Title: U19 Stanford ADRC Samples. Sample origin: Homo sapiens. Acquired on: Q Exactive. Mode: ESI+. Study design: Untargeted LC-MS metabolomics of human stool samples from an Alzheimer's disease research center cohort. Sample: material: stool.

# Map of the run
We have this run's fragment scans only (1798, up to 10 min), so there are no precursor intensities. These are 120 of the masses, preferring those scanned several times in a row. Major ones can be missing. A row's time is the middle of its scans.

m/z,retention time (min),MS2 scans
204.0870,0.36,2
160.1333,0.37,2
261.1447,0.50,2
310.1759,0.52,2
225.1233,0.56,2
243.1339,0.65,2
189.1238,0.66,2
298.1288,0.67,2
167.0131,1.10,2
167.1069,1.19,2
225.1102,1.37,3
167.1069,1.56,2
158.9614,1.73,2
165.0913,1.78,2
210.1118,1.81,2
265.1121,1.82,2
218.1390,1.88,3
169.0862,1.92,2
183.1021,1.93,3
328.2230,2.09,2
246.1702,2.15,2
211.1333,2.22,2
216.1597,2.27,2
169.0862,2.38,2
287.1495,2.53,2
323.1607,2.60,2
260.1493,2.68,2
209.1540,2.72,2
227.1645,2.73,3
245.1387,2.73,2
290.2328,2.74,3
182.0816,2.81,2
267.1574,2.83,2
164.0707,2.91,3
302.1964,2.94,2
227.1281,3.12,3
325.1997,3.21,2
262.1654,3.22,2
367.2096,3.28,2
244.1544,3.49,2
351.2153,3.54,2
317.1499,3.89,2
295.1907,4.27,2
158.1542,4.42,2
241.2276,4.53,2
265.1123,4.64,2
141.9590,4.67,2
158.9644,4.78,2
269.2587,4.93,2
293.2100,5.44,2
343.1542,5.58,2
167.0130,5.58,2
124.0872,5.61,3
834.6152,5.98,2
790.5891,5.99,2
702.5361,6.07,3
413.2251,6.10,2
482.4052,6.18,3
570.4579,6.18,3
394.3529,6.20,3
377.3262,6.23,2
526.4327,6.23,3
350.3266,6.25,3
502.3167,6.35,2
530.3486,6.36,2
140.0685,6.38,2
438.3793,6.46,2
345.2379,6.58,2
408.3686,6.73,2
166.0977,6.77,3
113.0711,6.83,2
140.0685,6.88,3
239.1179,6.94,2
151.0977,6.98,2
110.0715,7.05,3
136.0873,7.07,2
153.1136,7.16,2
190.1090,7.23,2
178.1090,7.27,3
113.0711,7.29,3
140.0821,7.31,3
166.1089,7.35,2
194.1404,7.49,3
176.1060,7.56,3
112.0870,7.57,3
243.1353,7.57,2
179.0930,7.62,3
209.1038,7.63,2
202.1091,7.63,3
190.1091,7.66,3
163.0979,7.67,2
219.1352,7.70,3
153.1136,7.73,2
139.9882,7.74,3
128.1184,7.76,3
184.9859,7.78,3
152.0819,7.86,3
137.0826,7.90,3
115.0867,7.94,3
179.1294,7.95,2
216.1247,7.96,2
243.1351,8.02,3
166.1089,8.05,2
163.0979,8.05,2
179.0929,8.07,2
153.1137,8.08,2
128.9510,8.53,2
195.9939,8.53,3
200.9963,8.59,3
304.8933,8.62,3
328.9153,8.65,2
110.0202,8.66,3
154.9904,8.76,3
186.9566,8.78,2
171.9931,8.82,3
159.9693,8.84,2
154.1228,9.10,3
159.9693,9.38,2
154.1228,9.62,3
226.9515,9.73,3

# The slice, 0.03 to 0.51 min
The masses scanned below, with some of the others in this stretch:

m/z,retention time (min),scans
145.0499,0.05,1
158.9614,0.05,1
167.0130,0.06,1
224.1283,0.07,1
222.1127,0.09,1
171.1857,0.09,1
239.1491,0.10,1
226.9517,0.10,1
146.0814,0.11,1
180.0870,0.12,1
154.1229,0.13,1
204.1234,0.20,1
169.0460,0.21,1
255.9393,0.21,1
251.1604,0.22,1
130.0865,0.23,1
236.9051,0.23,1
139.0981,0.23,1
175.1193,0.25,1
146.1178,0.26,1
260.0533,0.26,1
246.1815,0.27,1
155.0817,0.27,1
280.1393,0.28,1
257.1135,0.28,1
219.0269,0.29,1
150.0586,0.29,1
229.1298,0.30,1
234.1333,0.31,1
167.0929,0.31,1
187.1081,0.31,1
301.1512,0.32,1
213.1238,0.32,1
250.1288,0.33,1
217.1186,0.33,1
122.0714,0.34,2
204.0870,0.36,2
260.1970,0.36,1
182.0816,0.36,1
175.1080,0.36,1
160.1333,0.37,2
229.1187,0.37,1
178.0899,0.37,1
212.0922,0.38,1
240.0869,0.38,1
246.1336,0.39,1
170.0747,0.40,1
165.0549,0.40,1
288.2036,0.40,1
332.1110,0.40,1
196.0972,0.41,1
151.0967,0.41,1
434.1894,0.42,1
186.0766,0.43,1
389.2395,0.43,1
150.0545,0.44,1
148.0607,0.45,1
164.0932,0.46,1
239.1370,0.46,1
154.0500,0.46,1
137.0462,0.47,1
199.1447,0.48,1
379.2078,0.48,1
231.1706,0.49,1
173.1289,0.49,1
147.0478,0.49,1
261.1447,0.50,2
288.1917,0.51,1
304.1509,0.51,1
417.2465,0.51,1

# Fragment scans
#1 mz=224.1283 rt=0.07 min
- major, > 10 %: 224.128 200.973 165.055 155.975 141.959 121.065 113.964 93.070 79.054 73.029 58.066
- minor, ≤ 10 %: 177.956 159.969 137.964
Ion formula C12H18NO3+; adduct and structure open. Estimated probability 1.00.
Assigned peaks:
58.066 C3H8N+
73.029 C3H5O2+
79.054 C6H7+
93.070 C7H9+
121.065 C8H9O+
165.055 C9H9O3+ loss of C3H9N
224.128 C12H18NO3+ precursor

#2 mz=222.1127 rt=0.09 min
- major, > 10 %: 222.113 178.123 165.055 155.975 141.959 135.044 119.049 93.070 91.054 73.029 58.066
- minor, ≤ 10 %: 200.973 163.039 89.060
Ion formula C12H16NO3+; adduct and structure open. Estimated probability 1.00.
Assigned peaks:
58.066 C3H8N+
73.029 C3H5O2+
91.054 C7H7+
93.070 C7H9+
119.049 C8H7O+
135.044 C8H7O2+ loss of C4H9NO
163.039 C9H7O3+ loss of C3H9N
165.055 C9H9O3+ loss of C3H7N
178.123 C11H16NO+ loss of CO2
222.113 C12H16NO3+ precursor

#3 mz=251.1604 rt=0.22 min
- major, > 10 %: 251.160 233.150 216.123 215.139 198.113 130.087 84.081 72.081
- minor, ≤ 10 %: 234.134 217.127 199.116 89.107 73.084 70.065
Ion C10H23N2O5+, likely [M+H]+ of C10H22N2O5; structure open. Estimated probability 0.99. Likely class: Organooxygen compounds.
Assigned peaks:
70.065 C4H8N+
72.081 C4H10N+
84.081 C5H10N+
89.107 C4H13N2+
130.087 C6H12NO2+
198.113 C10H16NO3+ loss of 2 H2O + NH3
215.139 C10H19N2O3+ loss of 2 H2O
216.123 C10H18NO4+ loss of H2O + NH3
233.150 C10H21N2O4+ loss of H2O
234.134 C10H20NO5+ loss of NH3
251.160 C10H23N2O5+ precursor
Ranked candidates for C10H22N2O5 [M+H]+:
NCCCCNCC(=O)C(O)C(O)C(O)CO (in silico) 0.05
NCCCCNCC1(O)OC(CO)C(O)C1O (in silico) 0.04
NCCCCNCC1(O)OCC(O)C(O)C1O (in silico) 0.03
none of these 0.88

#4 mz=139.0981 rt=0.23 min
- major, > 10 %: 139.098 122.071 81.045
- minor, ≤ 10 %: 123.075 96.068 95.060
Ion C6H11N4+, likely [M+H]+ of C6H10N4; structure open. Estimated probability 1.00.
Assigned peaks:
81.045 C4H5N2+ loss of C2H6N2
95.060 C5H7N2+ loss of CH4N2
122.071 C6H8N3+ loss of NH3
139.098 C6H11N4+ precursor
Ranked candidates for C6H10N4 [M+H]+:
Cc1ncc(CN)c(N)n1 0.41
N=C(N)CCc1cnc[nH]1 (in silico) 0.06
none of these 0.53

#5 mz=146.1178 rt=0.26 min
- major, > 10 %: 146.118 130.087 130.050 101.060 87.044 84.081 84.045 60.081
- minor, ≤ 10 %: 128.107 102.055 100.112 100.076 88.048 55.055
Ion formula C7H16NO2+; adduct and structure open. Estimated probability 1.00.
Assigned peaks:
55.055 C4H7+ loss of C3H9NO2
60.081 C3H10N+ loss of C4H6O2
84.045 C4H6NO+
84.081 C5H10N+ loss of C2H6O2
87.044 C4H7O2+ loss of C3H9N
100.076 C5H10NO+ loss of C2H6O
100.112 C6H14N+ loss of CH2O2
101.060 C5H9O2+ loss of C2H7N
102.055 C4H8NO2+ loss of C3H8
128.107 C7H14NO+ loss of H2O
130.087 C6H12NO2+ loss of CH4
146.118 C7H16NO2+ precursor

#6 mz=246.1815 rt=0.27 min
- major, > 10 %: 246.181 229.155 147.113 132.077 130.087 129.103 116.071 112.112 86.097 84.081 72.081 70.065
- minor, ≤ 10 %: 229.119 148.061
Ion C11H24N3O3+, likely [M+H]+ of C11H23N3O3; structure open. Estimated probability 0.97.
Assigned peaks:
70.065 C4H8N+
72.081 C4H10N+
84.081 C5H10N+
86.097 C5H12N+
112.112 C7H14N+
116.071 C5H10NO2+
129.103 C6H13N2O+
130.087 C6H12NO2+
132.077 C4H10N3O2+
147.113 C6H15N2O2+ loss of C5H9NO
229.155 C11H21N2O3+ loss of NH3
246.181 C11H24N3O3+ precursor
Ranked candidates for C11H23N3O3 [M+H]+:
N8-succinylspermidine, NCCCNCCCCNC(=O)CCC(=O)O 0.45
none of these 0.55

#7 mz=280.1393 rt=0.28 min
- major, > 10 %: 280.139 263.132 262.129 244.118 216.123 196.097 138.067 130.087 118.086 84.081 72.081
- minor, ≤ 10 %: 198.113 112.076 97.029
Ion C11H22NO7+, likely [M+H]+ of C11H21NO7; structure open. Estimated probability 0.93.
Assigned peaks:
72.081 C4H10N+
84.081 C5H10N+
97.029 C5H5O2+
112.076 C6H10NO+
118.086 C5H12NO2+
130.087 C6H12NO2+
196.097 C10H14NO3+
198.113 C10H16NO3+
216.123 C10H18NO4+ loss of CH2O2 + H2O
244.118 C11H18NO5+ loss of 2 H2O
262.129 C11H20NO6+ loss of H2O
280.139 C11H22NO7+ precursor

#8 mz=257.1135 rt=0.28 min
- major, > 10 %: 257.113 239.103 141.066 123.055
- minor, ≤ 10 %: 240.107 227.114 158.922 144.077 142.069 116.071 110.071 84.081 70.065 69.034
Ion C11H17N2O5+, likely [M+H]+ of C11H16N2O5; structure open. Estimated probability 0.82.
Assigned peaks:
69.034 C4H5O+
70.065 C4H8N+
84.081 C5H10N+
116.071 C5H10NO2+
123.055 C6H7N2O+
141.066 C6H9N2O2+
239.103 C11H15N2O4+ loss of H2O
257.113 C11H17N2O5+ precursor

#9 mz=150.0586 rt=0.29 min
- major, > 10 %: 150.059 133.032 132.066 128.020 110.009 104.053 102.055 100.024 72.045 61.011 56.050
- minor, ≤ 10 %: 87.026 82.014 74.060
Tentative: Methionine (C5H11NO2S, [M+H]+), CSCCC(N)C(=O)O, or a close isomer.
Assigned peaks:
56.050 C3H6N+ loss of C2H6O2S
61.011 C2H5S+ loss of C3H7NO2
74.060 C3H8NO+ loss of C2H4OS
87.026 C4H7S+ loss of CH5NO2
102.055 C4H8NO2+ loss of CH4S
104.053 C4H10NS+ loss of CH2O2
133.032 C5H9O2S+ loss of NH3
150.059 C5H12NO2S+ precursor

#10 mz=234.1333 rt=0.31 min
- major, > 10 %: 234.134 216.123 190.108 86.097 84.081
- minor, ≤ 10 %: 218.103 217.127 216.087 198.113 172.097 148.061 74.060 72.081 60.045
Tentative composition C10H20NO5+. Estimated probability 0.57.
Assigned peaks:
60.045 C2H6NO+
72.081 C4H10N+
74.060 C3H8NO+
84.081 C5H10N+
86.097 C5H12N+
148.061 C5H10NO4+ loss of C5H10O
172.097 C8H14NO3+ loss of C2H6O2
190.108 C8H16NO4+ loss of C2H4O
198.113 C10H16NO3+ loss of 2 H2O
216.123 C10H18NO4+ loss of H2O
218.103 C9H16NO5+ loss of CH4
234.134 C10H20NO5+ precursor

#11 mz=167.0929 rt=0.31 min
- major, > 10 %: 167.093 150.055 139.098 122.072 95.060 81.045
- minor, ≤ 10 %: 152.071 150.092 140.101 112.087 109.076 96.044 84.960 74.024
Ion C7H11N4O+, likely [M+H]+ of C7H10N4O; structure open. Estimated probability 0.84.
Assigned peaks:
81.045 C4H5N2+ loss of C3H6N2O
95.060 C5H7N2+ loss of C2H4N2O
96.044 C5H6NO+ loss of C2H5N3
109.076 C6H9N2+ loss of CH2N2O
112.087 C5H10N3+ loss of C2HNO
122.072 C6H8N3+ loss of CH3NO
139.098 C6H11N4+ loss of CO
167.093 C7H11N4O+ precursor
Ranked candidates for C7H10N4O [M+H]+:
4-amino-5-formamidomethyl-2-methylpyrimidine, Cc1ncc(CNC=O)c(N)n1 0.23
none of these 0.77

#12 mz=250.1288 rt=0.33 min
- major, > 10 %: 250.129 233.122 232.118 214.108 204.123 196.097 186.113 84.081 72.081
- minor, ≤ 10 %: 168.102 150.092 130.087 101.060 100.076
Ion C10H20NO6+, likely [M+H]+ of C10H19NO6; structure open. Estimated probability 0.98.
Assigned peaks:
72.081 C4H10N+
84.081 C5H10N+
100.076 C5H10NO+
101.060 C5H9O2+
130.087 C6H12NO2+
150.092 C9H12NO+
168.102 C9H14NO2+
186.113 C9H16NO3+ loss of CH2O2 + H2O
196.097 C10H14NO3+ loss of 3 H2O
204.123 C9H18NO4+ loss of CH2O2
214.108 C10H16NO4+ loss of 2 H2O
232.118 C10H18NO5+ loss of H2O
250.129 C10H20NO6+ precursor
Ranked candidates for C10H19NO6 [M+H]+:
CC(C)C(NCC1(O)OCC(O)C1O)C(=O)O (in silico) 0.14
CC(C)C(NCC(=O)C(O)C(O)CO)C(=O)O 0.13
O=C(O)CCCCNCC1(O)OCC(O)C1O 0.04
none of these 0.69

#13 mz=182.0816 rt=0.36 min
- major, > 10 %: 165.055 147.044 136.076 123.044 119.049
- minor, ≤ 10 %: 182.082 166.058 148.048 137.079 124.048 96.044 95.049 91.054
[M+H]+ of Tyrosine (C9H11NO3); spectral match. NC(Cc1ccc(O)cc1)C(=O)O.
Assigned peaks:
91.054 C7H7+ loss of C2H5NO3
95.049 C6H7O+ loss of C3H5NO2
119.049 C8H7O+ loss of CH5NO2
123.044 C7H7O2+ loss of C2H5NO
136.076 C8H10NO+ loss of CH2O2
147.044 C9H7O2+ loss of H2O + NH3
165.055 C9H9O3+ loss of NH3
182.082 C9H12NO3+ precursor

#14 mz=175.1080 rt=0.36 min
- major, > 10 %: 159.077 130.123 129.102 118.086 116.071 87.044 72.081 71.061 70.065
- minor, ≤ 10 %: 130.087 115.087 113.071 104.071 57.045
[M+H]+ of C7H14N2O3. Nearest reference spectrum Gly-Val, NCC(=O)NC(C(=O)O)C(C)C; the fit is partial, so an isomer is as likely.
Assigned peaks:
70.065 C4H8N+
72.081 C4H10N+
87.044 C4H7O2+ loss of C3H8N2O
104.071 C4H10NO2+ loss of C3H5NO
113.071 C5H9N2O+ loss of C2H6O2
115.087 C5H11N2O+ loss of C2H4O2
116.071 C5H10NO2+ loss of C2H5NO
118.086 C5H12NO2+ loss of C2H3NO
129.102 C6H13N2O+ loss of CH2O2
130.087 C6H12NO2+ loss of CH3NO
159.077 C6H11N2O3+ loss of CH4

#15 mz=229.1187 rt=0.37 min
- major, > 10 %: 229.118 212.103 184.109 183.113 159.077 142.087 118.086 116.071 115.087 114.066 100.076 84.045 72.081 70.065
Ion C10H17N2O4+, likely [M+H]+ of C10H16N2O4; structure open. Estimated probability 0.79.
Assigned peaks:
70.065 C4H8N+
72.081 C4H10N+
84.045 C4H6NO+
100.076 C5H10NO+
115.087 C5H11N2O+
116.071 C5H10NO2+
118.086 C5H12NO2+
142.087 C7H12NO2+ loss of C3H5NO2
159.077 C6H11N2O3+ loss of C4H6O
183.113 C9H15N2O2+ loss of CH2O2
229.118 C10H17N2O4+ precursor

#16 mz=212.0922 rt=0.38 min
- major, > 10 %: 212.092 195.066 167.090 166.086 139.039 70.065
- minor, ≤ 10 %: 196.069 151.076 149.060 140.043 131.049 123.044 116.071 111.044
Comes out with scan 15, and together they fit one molecule, C10H16N2O4, as [M+H]+ there and [M+H-NH3]+ here. Going by this scan only: [M+H]+, C10H13NO4, c1(CC(C)(N)C(=O)O)ccc(O)c(O)c1, methyldopa [level 2].
Assigned peaks:
111.044 C6H7O2+
123.044 C7H7O2+ loss of C3H7NO2
131.049 C9H7O+
139.039 C7H7O3+ loss of C3H7NO
149.060 C9H9O2+ loss of CH5NO2
151.076 C9H11O2+ loss of CH3NO2
166.086 C9H12NO2+ loss of CH2O2
195.066 C10H11O4+ loss of NH3
212.092 C10H14NO4+ precursor

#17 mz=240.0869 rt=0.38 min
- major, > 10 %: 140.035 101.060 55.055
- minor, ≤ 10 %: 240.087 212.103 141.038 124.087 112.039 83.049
Ion C11H14NO5+, likely [M+H]+ of C11H13NO5; structure open. Estimated probability 0.94.
Assigned peaks:
55.055 C4H7+
101.060 C5H9O2+
140.035 C6H6NO3+
240.087 C11H14NO5+ precursor

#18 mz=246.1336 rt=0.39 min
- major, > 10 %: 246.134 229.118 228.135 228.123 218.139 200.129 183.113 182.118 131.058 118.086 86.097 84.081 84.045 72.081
Ion formula C11H20NO5+; adduct and structure open. Estimated probability 0.95.
Assigned peaks:
72.081 C4H10N+
84.045 C4H6NO+
84.081 C5H10N+
86.097 C5H12N+
118.086 C5H12NO2+
182.118 C10H16NO2+ loss of CH2O2 + H2O
200.129 C10H18NO3+ loss of CH2O2
218.139 C10H20NO4+ loss of CO
228.123 C11H18NO4+ loss of H2O
246.134 C11H20NO5+ precursor

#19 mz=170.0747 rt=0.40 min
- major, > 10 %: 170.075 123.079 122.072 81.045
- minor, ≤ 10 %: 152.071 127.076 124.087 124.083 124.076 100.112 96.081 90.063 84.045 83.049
[M+H]+ of C7H11N3S, probably 2-methyl-5-(methylsulfanylmethyl)pyrimidin-4-amine, CSCc1cnc(C)nc1N. Estimated probability 0.70.
Assigned peaks:
81.045 C4H5N2+ loss of C3H7NS
96.081 C6H10N+ loss of CH2N2S
122.072 C6H8N3+ loss of CH4S
123.079 C6H9N3+•
124.087 C6H10N3+ loss of CH2S
170.075 C7H12N3S+ precursor
Ranked candidates for C7H11N3S [M+H]+:
2-methyl-5-(methylsulfanylmethyl)pyrimidin-4-amine, CSCc1cnc(C)nc1N 0.70
none of these 0.30

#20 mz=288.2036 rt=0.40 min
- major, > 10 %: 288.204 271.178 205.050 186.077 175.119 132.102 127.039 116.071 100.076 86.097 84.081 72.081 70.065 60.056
Ion C12H26N5O3+, likely [M+H]+ of C12H25N5O3; structure open. Estimated probability 0.98.
Assigned peaks:
70.065 C4H8N+
72.081 C4H10N+
84.081 C5H10N+
86.097 C5H12N+
100.076 C5H10NO+
116.071 C5H10NO2+
127.039 C6H7O3+
132.102 C6H14NO2+
175.119 C6H15N4O2+
271.178 C12H23N4O3+ loss of NH3
288.204 C12H26N5O3+ precursor

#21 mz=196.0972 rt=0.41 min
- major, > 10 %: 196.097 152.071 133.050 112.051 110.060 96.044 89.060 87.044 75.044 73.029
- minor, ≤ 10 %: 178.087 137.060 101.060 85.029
Ion formula C10H14NO3+; adduct and structure open. Estimated probability 0.99.
Assigned peaks:
73.029 C3H5O2+
75.044 C3H7O2+
85.029 C4H5O2+
87.044 C4H7O2+
89.060 C4H9O2+
96.044 C5H6NO+
101.060 C5H9O2+ loss of C5H5NO
110.060 C6H8NO+ loss of C4H6O2
137.060 C8H9O2+ loss of C2H5NO
152.071 C8H10NO2+ loss of C2H4O
178.087 C10H12NO2+ loss of H2O
196.097 C10H14NO3+ precursor

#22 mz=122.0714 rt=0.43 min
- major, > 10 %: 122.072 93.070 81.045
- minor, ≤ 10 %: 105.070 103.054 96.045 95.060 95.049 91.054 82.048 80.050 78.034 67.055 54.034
Ion formula C6H8N3+; adduct and structure open. Possibly formed in the source. Estimated probability 1.00.
Assigned peaks:
78.034 C5H4N+ loss of CH4N2
80.050 C5H6N+ loss of CH2N2
81.045 C4H5N2+ loss of C2H3N
95.060 C5H7N2+ loss of HCN
122.072 C6H8N3+ precursor

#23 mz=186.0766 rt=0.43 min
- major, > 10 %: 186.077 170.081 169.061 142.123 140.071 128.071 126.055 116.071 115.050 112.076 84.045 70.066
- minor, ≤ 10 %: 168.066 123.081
Ion formula C8H12NO4+; adduct and structure open. Estimated probability 1.00.
Assigned peaks:
70.066 C4H8N+
84.045 C4H6NO+
112.076 C6H10NO+ loss of C2H2O3
116.071 C5H10NO2+ loss of C3H2O2
126.055 C6H8NO2+ loss of C2H4O2
128.071 C6H10NO2+ loss of C2H2O2
140.071 C7H10NO2+ loss of CH2O2
168.066 C8H10NO3+ loss of H2O
186.077 C8H12NO4+ precursor

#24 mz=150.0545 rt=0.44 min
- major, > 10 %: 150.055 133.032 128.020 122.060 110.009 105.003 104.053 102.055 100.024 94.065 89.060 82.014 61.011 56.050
Tentative composition C8H8NO2+. This spectrum alone may not be enough to confirm it.

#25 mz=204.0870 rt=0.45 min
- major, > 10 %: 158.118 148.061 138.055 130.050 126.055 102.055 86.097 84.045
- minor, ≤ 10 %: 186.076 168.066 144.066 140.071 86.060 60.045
[M+H]+ of C8H13NO5; a weak lead is 2-(propanoylamino)pentanedioic acid, CCC(=O)NC(CCC(=O)O)C(=O)O or something close to it. Estimated probability 0.58.
Assigned peaks:
60.045 C2H6NO+
84.045 C4H6NO+
86.060 C4H8NO+
86.097 C5H12N+
102.055 C4H8NO2+
126.055 C6H8NO2+ loss of C2H6O3
130.050 C5H8NO3+ loss of C3H6O2
138.055 C7H8NO2+
140.071 C7H10NO2+ loss of CH2O2 + H2O
144.066 C6H10NO3+ loss of C2H4O2
148.061 C5H10NO4+ loss of C3H4O
168.066 C8H10NO3+ loss of 2 H2O
186.076 C8H12NO4+ loss of H2O
Ranked candidates for C8H13NO5 [M+H]+:
2-(propanoylamino)pentanedioic acid, CCC(=O)NC(CCC(=O)O)C(=O)O 0.42
none of these 0.58

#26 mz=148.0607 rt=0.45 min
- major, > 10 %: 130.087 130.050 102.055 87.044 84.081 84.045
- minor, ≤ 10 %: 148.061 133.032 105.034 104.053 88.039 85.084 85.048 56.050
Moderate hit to glutamic acid, NC(CCC(=O)O)C(=O)O; C5H9NO4 as [M+H]+. The formula is firmer than the structure.
Assigned peaks:
56.050 C3H6N+ loss of C2H4O4
84.045 C4H6NO+ loss of CH2O2 + H2O
102.055 C4H8NO2+ loss of CH2O2
130.050 C5H8NO3+ loss of H2O
148.061 C5H10NO4+ precursor

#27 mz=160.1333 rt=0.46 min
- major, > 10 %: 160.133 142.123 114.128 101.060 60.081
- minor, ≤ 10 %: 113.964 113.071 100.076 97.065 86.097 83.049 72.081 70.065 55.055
Ion formula C8H18NO2+; adduct and structure open. Estimated probability 1.00.
Assigned peaks:
55.055 C4H7+
60.081 C3H10N+
70.065 C4H8N+ loss of C4H10O2
72.081 C4H10N+ loss of C4H8O2
83.049 C5H7O+
86.097 C5H12N+ loss of C3H6O2
97.065 C6H9O+
100.076 C5H10NO+ loss of C3H8O
101.060 C5H9O2+ loss of C3H9N
114.128 C7H16N+ loss of CH2O2
142.123 C8H16NO+ loss of H2O
160.133 C8H18NO2+ precursor

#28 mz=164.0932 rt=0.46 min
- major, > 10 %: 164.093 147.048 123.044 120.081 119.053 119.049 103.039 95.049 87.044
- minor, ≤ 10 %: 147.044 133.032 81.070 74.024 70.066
Tentative composition C7H10N5+.

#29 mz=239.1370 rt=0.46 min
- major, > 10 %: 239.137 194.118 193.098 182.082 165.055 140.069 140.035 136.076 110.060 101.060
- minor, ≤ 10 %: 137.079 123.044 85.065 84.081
Tentative composition C10H20N2NaO3+.

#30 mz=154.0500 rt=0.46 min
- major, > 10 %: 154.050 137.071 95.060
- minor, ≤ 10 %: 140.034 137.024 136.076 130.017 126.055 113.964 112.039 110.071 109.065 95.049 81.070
Ion C7H8NO3+, likely [M+H]+ of C7H7NO3; structure open.

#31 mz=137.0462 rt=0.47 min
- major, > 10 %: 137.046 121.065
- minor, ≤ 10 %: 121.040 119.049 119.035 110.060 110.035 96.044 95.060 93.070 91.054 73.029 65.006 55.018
Tentative composition C5H5N4O+.

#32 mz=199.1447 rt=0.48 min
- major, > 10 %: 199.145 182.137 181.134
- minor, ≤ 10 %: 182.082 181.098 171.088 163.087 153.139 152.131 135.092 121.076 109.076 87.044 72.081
Ion C10H19N2O2+, likely [M+H]+ of C10H18N2O2; structure open. Estimated probability 0.73.
Assigned peaks:
72.081 C4H10N+
109.076 C6H9N2+ loss of C4H10O2
121.076 C7H9N2+
135.092 C8H11N2+
153.139 C9H17N2+ loss of CH2O2
181.134 C10H17N2O+ loss of H2O
199.145 C10H19N2O2+ precursor

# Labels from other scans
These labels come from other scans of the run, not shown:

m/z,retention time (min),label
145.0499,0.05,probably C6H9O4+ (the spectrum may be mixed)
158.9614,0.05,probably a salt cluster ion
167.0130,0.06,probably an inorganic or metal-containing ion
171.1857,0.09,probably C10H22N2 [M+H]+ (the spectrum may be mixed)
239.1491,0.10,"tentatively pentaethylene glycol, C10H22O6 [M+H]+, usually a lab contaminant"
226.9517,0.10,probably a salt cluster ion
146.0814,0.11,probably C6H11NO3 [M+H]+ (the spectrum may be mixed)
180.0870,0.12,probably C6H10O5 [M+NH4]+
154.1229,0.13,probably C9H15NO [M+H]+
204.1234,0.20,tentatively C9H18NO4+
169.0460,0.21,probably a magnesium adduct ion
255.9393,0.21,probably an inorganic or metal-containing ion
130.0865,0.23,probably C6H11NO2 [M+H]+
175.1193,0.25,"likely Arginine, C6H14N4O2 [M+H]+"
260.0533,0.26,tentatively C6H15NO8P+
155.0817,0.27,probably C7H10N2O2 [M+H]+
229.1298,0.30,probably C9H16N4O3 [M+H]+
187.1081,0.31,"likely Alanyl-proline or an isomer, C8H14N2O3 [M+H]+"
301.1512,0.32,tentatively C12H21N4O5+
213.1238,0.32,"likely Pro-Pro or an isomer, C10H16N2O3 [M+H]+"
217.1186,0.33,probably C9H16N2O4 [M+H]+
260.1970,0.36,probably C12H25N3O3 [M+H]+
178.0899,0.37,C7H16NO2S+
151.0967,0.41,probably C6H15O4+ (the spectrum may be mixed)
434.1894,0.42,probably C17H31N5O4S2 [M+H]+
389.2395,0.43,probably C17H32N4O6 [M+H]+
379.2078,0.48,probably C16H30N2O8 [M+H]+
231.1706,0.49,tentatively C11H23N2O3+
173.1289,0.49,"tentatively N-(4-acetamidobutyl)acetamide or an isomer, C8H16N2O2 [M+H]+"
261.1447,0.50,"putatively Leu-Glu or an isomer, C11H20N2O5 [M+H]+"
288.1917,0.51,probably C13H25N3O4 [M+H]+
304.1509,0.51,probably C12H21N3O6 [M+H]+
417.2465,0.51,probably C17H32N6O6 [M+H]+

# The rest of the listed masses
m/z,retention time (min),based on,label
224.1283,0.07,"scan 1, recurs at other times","C12H18NO3+ (perhaps background, or a peak's tail)"
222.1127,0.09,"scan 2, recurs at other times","C12H16NO3+ (perhaps background, or a peak's tail)"
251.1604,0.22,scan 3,probably C10H22N2O5 [M+H]+
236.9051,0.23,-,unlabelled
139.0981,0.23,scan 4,probably C6H10N4 [M+H]+
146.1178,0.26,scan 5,C7H16NO2+
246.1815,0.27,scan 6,probably C11H23N3O3 [M+H]+
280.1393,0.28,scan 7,probably C11H21NO7 [M+H]+
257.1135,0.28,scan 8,probably C11H16N2O5 [M+H]+
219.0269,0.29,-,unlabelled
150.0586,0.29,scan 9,"tentatively Methionine or an isomer, C5H11NO2S [M+H]+"
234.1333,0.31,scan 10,tentatively C10H20NO5+
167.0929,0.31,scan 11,probably C7H10N4O [M+H]+
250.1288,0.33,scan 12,probably C10H19NO6 [M+H]+
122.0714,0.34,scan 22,C6H8N3+
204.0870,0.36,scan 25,"tentatively 2-(propanoylamino)pentanedioic acid or an isomer, C8H13NO5 [M+H]+"
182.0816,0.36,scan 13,"putatively Tyrosine, C9H11NO3 [M+H]+"
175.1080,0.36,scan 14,"tentatively Gly-Val or an isomer, C7H14N2O3 [M+H]+"
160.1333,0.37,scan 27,C8H18NO2+
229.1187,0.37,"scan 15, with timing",probably [M+NH4]+ of the molecule that gives 212.0922 (putatively methyldopa)
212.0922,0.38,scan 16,"putatively methyldopa, C10H13NO4 [M+H]+"
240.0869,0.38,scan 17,probably C11H13NO5 [M+H]+
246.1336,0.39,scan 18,C11H20NO5+
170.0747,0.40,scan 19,"likely 2-methyl-5-(methylsulfanylmethyl)pyrimidin-4-amine, C7H11N3S [M+H]+"
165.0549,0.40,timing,probably [M+H-NH3]+ of the molecule that gives 182.0816 (putatively Tyrosine)
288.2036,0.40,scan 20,probably C12H25N5O3 [M+H]+
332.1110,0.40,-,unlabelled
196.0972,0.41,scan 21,C10H14NO3+
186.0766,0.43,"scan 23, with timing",probably [M+H-H2O]+ of the molecule that gives 204.0870 (tentatively 2-(propanoylamino)pentanedioic acid or an isomer)
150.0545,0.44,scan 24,tentatively C8H8NO2+
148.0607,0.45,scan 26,"tentatively glutamic acid or an isomer, C5H9NO4 [M+H]+"
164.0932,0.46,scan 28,tentatively C7H10N5+
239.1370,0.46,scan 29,tentatively C10H20N2NaO3+
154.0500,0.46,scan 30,probably C7H7NO3 [M+H]+
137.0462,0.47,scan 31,tentatively C5H5N4O+
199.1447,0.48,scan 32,probably C10H18N2O2 [M+H]+
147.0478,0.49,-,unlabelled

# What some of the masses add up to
- At 0.36 min, 2 masses probably come from one molecule, tentatively 2-(propanoylamino)pentanedioic acid or an isomer (C8H13NO5): 204.0870 [M+H]+ and 186.0766 [M+H-H2O]+.
- At 0.36 min, 2 masses probably come from one molecule, putatively Tyrosine (C9H11NO3): 182.0816 [M+H]+ and 165.0549 [M+H-NH3]+.
- At 0.38 min, 2 masses probably come from one molecule, putatively methyldopa (C10H13NO4): 212.0922 [M+H]+ and 229.1187 [M+NH4]+.